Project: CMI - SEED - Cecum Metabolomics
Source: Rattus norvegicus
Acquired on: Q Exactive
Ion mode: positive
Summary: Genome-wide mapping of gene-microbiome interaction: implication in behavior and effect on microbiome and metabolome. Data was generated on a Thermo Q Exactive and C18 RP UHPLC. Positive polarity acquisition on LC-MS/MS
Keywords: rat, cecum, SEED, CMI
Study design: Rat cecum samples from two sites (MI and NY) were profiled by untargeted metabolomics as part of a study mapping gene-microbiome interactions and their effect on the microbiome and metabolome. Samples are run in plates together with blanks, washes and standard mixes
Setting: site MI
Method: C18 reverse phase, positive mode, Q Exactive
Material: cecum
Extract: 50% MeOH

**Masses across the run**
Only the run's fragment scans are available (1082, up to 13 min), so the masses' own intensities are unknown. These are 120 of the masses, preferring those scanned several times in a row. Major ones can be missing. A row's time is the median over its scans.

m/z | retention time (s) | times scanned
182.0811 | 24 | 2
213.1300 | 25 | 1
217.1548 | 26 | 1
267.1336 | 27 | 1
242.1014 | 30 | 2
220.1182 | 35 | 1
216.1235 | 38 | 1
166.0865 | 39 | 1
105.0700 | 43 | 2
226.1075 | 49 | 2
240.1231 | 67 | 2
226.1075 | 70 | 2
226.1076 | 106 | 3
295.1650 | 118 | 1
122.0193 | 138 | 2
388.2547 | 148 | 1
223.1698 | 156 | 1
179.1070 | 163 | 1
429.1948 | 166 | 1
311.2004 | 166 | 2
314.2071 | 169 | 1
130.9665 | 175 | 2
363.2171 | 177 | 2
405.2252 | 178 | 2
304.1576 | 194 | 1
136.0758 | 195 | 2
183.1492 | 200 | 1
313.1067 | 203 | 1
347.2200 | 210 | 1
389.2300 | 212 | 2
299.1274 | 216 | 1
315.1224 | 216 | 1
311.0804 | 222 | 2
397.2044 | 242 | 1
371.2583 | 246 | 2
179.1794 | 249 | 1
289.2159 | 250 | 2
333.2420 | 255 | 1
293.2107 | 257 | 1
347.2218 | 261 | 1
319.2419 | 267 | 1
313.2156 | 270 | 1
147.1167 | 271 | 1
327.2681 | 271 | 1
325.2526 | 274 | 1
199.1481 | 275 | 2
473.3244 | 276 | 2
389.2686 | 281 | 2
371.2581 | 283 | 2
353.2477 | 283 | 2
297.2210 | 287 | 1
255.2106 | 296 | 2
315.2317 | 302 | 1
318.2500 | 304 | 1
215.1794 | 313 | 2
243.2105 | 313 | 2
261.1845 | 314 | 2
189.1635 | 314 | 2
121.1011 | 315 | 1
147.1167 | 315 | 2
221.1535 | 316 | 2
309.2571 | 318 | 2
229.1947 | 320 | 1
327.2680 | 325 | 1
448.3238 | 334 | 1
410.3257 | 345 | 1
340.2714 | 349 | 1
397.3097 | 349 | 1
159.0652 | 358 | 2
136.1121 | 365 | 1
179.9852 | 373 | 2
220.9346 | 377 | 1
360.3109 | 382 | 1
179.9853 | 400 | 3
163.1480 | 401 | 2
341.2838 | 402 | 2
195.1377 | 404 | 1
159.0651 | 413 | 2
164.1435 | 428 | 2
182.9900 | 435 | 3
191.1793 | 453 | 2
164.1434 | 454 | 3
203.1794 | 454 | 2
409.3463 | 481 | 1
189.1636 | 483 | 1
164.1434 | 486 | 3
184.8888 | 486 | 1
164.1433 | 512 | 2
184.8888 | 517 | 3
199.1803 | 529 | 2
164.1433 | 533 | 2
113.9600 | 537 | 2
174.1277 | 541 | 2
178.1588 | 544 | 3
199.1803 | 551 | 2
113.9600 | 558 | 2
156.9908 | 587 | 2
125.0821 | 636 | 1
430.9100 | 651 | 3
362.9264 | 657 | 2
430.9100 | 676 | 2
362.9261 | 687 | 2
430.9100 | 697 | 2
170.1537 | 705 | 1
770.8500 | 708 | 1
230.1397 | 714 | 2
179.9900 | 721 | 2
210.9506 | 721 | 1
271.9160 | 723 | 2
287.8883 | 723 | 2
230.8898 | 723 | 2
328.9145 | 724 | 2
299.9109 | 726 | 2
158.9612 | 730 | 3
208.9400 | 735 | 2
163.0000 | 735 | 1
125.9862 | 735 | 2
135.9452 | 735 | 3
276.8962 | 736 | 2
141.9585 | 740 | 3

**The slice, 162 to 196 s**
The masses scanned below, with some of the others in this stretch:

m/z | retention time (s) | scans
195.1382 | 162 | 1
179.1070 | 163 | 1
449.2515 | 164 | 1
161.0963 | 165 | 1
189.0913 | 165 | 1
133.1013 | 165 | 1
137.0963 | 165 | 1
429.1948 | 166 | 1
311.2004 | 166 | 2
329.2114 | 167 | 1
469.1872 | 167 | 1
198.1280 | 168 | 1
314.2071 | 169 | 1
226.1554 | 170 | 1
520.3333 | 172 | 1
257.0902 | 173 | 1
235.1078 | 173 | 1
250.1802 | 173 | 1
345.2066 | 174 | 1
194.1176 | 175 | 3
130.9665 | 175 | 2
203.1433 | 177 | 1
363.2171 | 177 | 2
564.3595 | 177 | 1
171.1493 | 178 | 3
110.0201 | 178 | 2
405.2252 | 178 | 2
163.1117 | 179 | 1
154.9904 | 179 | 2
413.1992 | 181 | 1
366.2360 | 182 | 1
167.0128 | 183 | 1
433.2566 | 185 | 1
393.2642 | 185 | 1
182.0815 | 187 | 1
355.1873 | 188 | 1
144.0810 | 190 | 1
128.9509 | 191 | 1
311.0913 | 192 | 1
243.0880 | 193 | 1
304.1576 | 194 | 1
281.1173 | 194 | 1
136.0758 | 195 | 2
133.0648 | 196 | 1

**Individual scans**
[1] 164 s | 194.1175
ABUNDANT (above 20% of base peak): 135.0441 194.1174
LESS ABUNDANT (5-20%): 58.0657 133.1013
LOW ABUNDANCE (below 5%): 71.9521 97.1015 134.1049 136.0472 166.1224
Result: [M]+ of C11H16NO2; best candidate, uncertain: (4-carboxyphenyl)methyl-trimethylazanium, C[N+](C)(C)Cc1ccc(C(=O)O)cc1. (p = 0.55).
Possible structures for C11H16NO2 [M]+ (probability): (4-carboxyphenyl)methyl-trimethylazanium, C[N+](C)(C)Cc1ccc(C(=O)O)cc1 (0.55); (3-carboxyphenyl)methyl-trimethylazanium, C[N+](C)(C)Cc1cccc(C(=O)O)c1 (0.06); other (0.39)
Annotated peaks: m/z 58.0657 C3H8N+; m/z 133.1013 C10H13+ (loss of CH3NO2); m/z 135.0441 C8H7O2+ (loss of C3H9N); m/z 194.1174 C11H16NO2+ (precursor)

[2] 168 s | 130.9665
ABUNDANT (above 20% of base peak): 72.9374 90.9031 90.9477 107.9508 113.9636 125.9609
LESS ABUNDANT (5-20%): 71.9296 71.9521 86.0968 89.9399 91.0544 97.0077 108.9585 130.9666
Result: Reads as inorganic or metal-containing ion. (p = 0.80)

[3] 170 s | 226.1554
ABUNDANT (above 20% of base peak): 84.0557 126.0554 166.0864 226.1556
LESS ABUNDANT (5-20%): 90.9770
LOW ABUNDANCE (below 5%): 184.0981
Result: Low-mass fragments fit 126.0554 C6H8NO2+, 84.0557 C3H6N3+. Candidate ion formulas, none certain: C11H20N3O2+, score 0.36.

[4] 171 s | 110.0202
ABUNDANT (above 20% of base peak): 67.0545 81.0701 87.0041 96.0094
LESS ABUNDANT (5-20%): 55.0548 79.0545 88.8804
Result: Reads as inorganic or metal-containing ion. A better scan would help confirm this. (p = 0.90)

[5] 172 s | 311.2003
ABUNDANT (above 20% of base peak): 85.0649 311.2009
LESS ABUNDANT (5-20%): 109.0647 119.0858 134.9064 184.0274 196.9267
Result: [M+H]+ of C21H26O2; best candidate, uncertain: Gestodene, C#CC1(O)C=CC2C3CCC4=CC(=O)CCC4C3CCC21CC. (p = 0.55).
Possible structures for C21H26O2 [M+H]+ (probability): Gestodene, C#CC1(O)C=CC2C3CCC4=CC(=O)CCC4C3CCC21CC (0.55); CC(=O)C1CCC2C3CCC4=CC(=O)C=CC4(C)C3=CCC12C (0.05); other (0.40)
Annotated peaks: m/z 85.0649 C5H9O+; m/z 109.0647 C7H9O+; m/z 119.0858 C9H11+; m/z 311.2009 C21H27O2+ (precursor)

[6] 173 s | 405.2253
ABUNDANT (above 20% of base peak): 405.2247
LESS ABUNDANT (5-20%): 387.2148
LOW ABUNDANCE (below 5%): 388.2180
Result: Ion formula probably C21H34NaO6+. (p = 0.69).
Annotated peaks: m/z 387.2148 C21H32NaO5+ (loss of H2O); m/z 405.2247 C21H34NaO6+ (precursor)

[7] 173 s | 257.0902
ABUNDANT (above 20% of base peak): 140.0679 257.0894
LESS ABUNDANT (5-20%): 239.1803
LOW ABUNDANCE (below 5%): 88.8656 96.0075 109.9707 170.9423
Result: Composition C12H14N2NaO3+; not identified further. This ion alone may not settle the call.

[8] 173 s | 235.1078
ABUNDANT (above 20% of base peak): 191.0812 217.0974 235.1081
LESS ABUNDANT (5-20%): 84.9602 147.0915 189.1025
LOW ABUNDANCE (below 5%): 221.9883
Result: [M+H]+ of C12H14N2O3; best candidate, uncertain: 4-(2-hydroxyethyl)-6,7-dimethyl-1H-quinoxaline-2,3-dione, Cc1cc2[nH]c(=O)c(=O)n(CCO)c2cc1C. (p = 0.55).
Possible structures for C12H14N2O3 [M+H]+ (probability): 4-(2-hydroxyethyl)-6,7-dimethyl-1H-quinoxaline-2,3-dione, Cc1cc2[nH]c(=O)c(=O)n(CCO)c2cc1C (0.55); other (0.45)
Annotated peaks: m/z 147.0915 C9H11N2+ (loss of C3H4O3); m/z 189.1025 C11H13N2O+ (loss of CH2O2); m/z 191.0812 C10H11N2O2+ (loss of C2H4O); m/z 217.0974 C12H13N2O2+ (loss of H2O); m/z 235.1081 C12H15N2O3+ (precursor)

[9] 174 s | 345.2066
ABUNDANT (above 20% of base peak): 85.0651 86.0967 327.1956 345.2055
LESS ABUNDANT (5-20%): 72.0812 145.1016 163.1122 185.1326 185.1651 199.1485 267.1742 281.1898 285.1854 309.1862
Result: Mass differences fit H2O to 327.1956, C2H4O2 to 285.1854, CH2O2 + H2O to 281.1898, C6H10O4 to 199.1485. Low-mass fragments fit 163.1122 C11H15O+, 145.1016 C11H13+, 86.0967 C5H12N+, 85.0651 C5H9O+, 72.0812 C4H10N+. Commonly read as 86.0967 (leucine or isoleucine immonium), though other structures fit.

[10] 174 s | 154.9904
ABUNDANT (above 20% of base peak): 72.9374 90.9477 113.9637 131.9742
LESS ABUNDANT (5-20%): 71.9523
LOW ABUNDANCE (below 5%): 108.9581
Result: Reads as inorganic or metal-containing ion. (p = 0.80)

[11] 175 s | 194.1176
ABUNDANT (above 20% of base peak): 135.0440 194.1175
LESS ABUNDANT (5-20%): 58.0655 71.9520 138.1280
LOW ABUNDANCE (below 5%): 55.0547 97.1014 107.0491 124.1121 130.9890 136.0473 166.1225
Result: C11H16NO2+; most likely C11H16NO2 as [M]+. No structure assigned. (p = 0.78).
Possible structures for C11H16NO2 [M]+ (probability): (4-carboxyphenyl)methyl-trimethylazanium, C[N+](C)(C)Cc1ccc(C(=O)O)cc1 (0.48); (3-carboxyphenyl)methyl-trimethylazanium, C[N+](C)(C)Cc1cccc(C(=O)O)c1 (0.03); other (0.49)
Annotated peaks: m/z 58.0655 C3H8N+; m/z 107.0491 C7H7O+ (loss of C4H9NO); m/z 124.1121 C8H14N+ (loss of C3H2O2); m/z 135.0440 C8H7O2+ (loss of C3H9N); m/z 138.1280 C9H16N+ (loss of C2O2); m/z 166.1225 C10H16NO+ (loss of CO); m/z 194.1175 C11H16NO2+ (precursor)

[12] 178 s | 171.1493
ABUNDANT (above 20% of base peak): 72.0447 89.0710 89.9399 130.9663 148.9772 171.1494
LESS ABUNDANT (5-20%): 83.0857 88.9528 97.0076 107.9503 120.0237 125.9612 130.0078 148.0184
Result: Ion formula probably C9H19N2O+. Much of the strong signal is not assigned to this ion.

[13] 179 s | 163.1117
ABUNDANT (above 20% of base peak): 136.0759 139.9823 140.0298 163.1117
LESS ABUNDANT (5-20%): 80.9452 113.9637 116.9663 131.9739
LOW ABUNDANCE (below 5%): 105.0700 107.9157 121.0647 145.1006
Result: Composition C11H15O+; not identified further. A better scan would help confirm this.

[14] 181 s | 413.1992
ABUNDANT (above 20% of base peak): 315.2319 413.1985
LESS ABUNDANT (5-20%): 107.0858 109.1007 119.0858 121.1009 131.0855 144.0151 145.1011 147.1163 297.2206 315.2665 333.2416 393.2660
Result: Mass differences fit SO3 to 333.2416. Low-mass fragments fit 147.1163 C11H15+, 145.1011 C11H13+, 131.0855 C10H11+, 121.1009 C9H13+, 119.0858 C9H11+, 109.1007 C8H13+, 107.0858 C8H11+.

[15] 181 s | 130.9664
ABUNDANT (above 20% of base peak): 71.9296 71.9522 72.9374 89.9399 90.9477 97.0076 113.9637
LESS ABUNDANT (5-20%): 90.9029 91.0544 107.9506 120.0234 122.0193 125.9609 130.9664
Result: Reads as inorganic or metal-containing ion. (p = 0.80)

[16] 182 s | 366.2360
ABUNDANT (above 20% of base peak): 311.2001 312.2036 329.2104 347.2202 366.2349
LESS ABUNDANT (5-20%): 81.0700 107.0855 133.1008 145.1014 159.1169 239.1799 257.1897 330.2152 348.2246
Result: C17H33N3NaO4+; most likely C17H33N3O4 as [M+Na]+. No structure assigned. A better scan would help confirm this. (p = 0.87).
Annotated peaks: m/z 81.0700 C6H9+; m/z 107.0855 C8H11+; m/z 133.1008 C10H13+; m/z 145.1014 C11H13+; m/z 159.1169 C12H15+; m/z 257.1897 C16H23N3+•; m/z 366.2349 C17H33N3NaO4+ (precursor)

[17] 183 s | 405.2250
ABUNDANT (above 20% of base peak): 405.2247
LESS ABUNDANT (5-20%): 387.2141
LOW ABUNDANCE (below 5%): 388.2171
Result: C21H34NaO6+; most likely C21H34O6 as [M+Na]+. No structure assigned. (p = 0.98).
Possible structures for C21H34O6 [M+Na]+ (probability): Sarcostin, CC(O)C1(O)CCC2(O)C3(O)CC=C4CC(O)CCC4(C)C3CC(O)C12C (0.16); CC(O)C1(O)CCC2(O)C3CC=C4CC(O)CCC4(C)C3C(O)C2(O)C1C (0.03); other (0.81)
Annotated peaks: m/z 387.2141 C21H32NaO5+ (loss of H2O); m/z 405.2247 C21H34NaO6+ (precursor)

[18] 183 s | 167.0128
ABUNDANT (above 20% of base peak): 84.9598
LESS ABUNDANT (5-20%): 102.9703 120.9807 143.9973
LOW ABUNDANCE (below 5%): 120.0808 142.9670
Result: Likely calcium adduct ion: CaC5H7N2O2+. (p = 0.86)

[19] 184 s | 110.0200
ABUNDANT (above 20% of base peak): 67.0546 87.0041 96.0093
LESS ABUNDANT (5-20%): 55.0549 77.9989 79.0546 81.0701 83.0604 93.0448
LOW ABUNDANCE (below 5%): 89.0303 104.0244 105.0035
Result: Reads as inorganic or metal-containing ion. A better scan would help confirm this. (p = 0.90)

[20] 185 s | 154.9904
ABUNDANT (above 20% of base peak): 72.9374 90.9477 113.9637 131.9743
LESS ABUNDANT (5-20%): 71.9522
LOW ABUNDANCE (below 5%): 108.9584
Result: Reads as inorganic or metal-containing ion. (p = 0.80)

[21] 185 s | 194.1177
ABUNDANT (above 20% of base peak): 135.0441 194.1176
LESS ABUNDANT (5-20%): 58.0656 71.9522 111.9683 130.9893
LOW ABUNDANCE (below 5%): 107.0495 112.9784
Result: C11H16NO2+; most likely C11H16NO2 as [M]+. No structure assigned. (p = 0.81).
Possible structures for C11H16NO2 [M]+ (probability): (4-carboxyphenyl)methyl-trimethylazanium, C[N+](C)(C)Cc1ccc(C(=O)O)cc1 (0.48); (3-carboxyphenyl)methyl-trimethylazanium, C[N+](C)(C)Cc1cccc(C(=O)O)c1 (0.03); other (0.49)
Annotated peaks: m/z 58.0656 C3H8N+; m/z 135.0441 C8H7O2+ (loss of C3H9N); m/z 194.1176 C11H16NO2+ (precursor)

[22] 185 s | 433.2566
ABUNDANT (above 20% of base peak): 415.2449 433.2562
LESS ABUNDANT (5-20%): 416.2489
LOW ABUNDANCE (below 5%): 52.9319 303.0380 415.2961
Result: C23H38NaO6+; most likely C23H38O6 as [M+Na]+. No structure assigned. (p = 0.84).
Possible structures for C23H38O6 [M+Na]+ (probability): ornoprostil, CCCCC(C)CC(O)C=CC1C(O)CC(=O)C1CC(=O)CCCCC(=O)OC (0.43); other (0.57)
Annotated peaks: m/z 415.2449 C23H36NaO5+ (loss of H2O); m/z 433.2562 C23H38NaO6+ (precursor)

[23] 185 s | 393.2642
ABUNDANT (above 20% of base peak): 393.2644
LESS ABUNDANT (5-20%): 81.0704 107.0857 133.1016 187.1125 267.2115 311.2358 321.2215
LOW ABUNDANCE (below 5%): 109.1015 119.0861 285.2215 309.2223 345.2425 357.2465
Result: Ion formula probably C23H37O5+. (p = 0.68).
Possible structures for C23H36O5 [M+H]+ (probability): CC(CCC(=O)O)C1CCC2C(C=O)C(C3(C)CCC(O)CC3=O)CCC12C (0.16); CC(=O)OC1CC2(C)C(CCC3C2CCC2(C)C(C(=O)CO)CCC32)CC1O (0.04); CC12CCC(O)CC1CCC1C2CCC2(C)C1CCC21OCOC12COCO2 (0.04); other (0.76)
Annotated peaks: m/z 81.0704 C6H9+; m/z 107.0857 C8H11+; m/z 109.1015 C8H13+; m/z 119.0861 C9H11+; m/z 133.1016 C10H13+; m/z 187.1125 C13H15O+; m/z 267.2115 C20H27+; m/z 285.2215 C20H29O+; m/z 309.2223 C22H29O+; m/z 311.2358 C22H31O+; m/z 321.2215 C23H29O+; m/z 345.2425 C22H33O3+ (loss of CH4O2); m/z 393.2644 C23H37O5+ (precursor)

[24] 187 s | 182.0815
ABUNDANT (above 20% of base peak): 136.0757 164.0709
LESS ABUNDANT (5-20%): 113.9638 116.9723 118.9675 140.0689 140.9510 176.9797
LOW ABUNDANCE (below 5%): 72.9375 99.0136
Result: C9H12NO3+; most likely C9H11NO3 as [M+H]+. No structure assigned. (p = 0.88).
Possible structures for C9H11NO3 [M+H]+ (probability): Tyrosine, NC(Cc1ccc(O)cc1)C(=O)O (0.13); other (0.87)
Annotated peaks: m/z 136.0757 C8H10NO+ (loss of CH2O2); m/z 164.0709 C9H10NO2+ (loss of H2O)

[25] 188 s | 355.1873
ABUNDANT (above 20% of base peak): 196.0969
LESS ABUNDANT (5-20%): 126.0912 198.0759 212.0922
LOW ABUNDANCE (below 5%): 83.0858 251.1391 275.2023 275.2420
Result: Low-mass fragments fit 126.0912 C7H12NO+. Candidate ion formulas, none certain: C17H27N2O6+, score 0.16.

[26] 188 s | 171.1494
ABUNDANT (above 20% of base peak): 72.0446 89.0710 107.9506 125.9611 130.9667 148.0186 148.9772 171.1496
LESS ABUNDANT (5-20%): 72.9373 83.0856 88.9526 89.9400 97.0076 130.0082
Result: Ion formula probably C9H19N2O+. Much of the strong signal is not assigned to this ion.

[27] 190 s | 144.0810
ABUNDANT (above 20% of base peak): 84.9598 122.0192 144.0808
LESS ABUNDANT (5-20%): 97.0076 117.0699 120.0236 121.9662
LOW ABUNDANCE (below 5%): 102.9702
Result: Ion formula probably C10H10N+. This ion alone may not settle the call.

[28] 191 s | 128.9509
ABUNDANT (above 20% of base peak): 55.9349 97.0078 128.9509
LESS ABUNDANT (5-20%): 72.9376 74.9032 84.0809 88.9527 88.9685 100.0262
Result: Reads as inorganic or metal-containing ion. (p = 0.80)

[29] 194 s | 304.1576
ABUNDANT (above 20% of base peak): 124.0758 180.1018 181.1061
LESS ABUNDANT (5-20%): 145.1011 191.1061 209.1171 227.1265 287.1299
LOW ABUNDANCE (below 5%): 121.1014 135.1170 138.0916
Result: Composition C14H26NO4S+; not identified further. A better scan would help confirm this. (p = 0.92).
Annotated peaks: m/z 121.1014 C9H13+; m/z 145.1011 C11H13+; m/z 180.1018 C10H14NO2+; m/z 191.1061 C12H15O2+; m/z 209.1171 C12H17O3+; m/z 287.1299 C14H23O4S+ (loss of NH3)

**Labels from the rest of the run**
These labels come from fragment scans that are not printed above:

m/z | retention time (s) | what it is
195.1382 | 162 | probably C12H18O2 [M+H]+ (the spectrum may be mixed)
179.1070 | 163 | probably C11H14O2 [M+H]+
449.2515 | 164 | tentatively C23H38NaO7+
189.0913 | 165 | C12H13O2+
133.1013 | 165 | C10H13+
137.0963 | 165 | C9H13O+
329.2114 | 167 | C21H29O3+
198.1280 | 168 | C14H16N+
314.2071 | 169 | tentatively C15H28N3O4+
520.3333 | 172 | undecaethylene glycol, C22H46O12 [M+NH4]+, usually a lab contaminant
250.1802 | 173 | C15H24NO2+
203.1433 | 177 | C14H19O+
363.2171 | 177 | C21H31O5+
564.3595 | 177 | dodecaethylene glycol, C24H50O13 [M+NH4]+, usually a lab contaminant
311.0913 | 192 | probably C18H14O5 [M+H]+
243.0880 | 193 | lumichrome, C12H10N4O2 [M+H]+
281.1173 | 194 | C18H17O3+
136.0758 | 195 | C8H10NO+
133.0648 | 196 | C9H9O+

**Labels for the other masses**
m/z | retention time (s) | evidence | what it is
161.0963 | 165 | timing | probably [M+H-H2O]+ of the molecule that gives 179.1070 (C11H14O2)
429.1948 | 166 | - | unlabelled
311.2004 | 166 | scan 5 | tentatively Gestodene, C21H26O2 [M+H]+
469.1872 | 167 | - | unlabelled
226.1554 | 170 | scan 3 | unlabelled
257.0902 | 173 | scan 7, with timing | probably [M+Na]+ of the molecule that gives 235.1078 (C12H14N2O3)
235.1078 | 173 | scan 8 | tentatively 4-(2-hydroxyethyl)-6,7-dimethyl-1H-quinoxaline-2,3-dione, C12H14N2O3 [M+H]+
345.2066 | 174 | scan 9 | unlabelled
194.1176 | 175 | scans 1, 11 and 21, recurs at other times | tentatively (4-carboxyphenyl)methyl-trimethylazanium, C11H16NO2 [M]+, usually a lab contaminant (perhaps background, or a peak's tail)
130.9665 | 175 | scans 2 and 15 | probably an inorganic or metal-containing ion
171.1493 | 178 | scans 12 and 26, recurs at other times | tentatively C9H19N2O+ (the spectrum may be mixed) (perhaps background, or a peak's tail)
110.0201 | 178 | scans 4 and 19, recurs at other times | probably an inorganic or metal-containing ion (perhaps background, or a peak's tail)
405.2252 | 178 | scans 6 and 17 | probably C21H34O6 [M+Na]+
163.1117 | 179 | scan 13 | probably C11H15O+
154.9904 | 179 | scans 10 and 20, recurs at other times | probably an inorganic or metal-containing ion (perhaps background, or a peak's tail)
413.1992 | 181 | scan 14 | unlabelled
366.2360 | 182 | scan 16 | probably C17H33N3O4 [M+Na]+
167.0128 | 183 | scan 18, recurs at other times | probably a calcium adduct ion (perhaps background, or a peak's tail)
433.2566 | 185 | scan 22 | probably C23H38O6 [M+Na]+
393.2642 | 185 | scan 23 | tentatively C23H37O5+
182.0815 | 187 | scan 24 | probably C9H11NO3 [M+H]+
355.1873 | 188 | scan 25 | unlabelled
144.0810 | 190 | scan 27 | tentatively C10H10N+
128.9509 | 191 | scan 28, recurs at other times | probably an inorganic or metal-containing ion (perhaps background, or a peak's tail)
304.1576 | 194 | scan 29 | probably C14H26NO4S+

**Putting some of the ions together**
- At 163 s, 2 masses probably come from one molecule, C11H14O2: 179.1070 [M+H]+ and 161.0963 [M+H-H2O]+.
- At 173 s, 2 masses probably come from one molecule, tentatively 4-(2-hydroxyethyl)-6,7-dimethyl-1H-quinoxaline-2,3-dione (C12H14N2O3): 235.1078 [M+H]+ and 257.0902 [M+Na]+.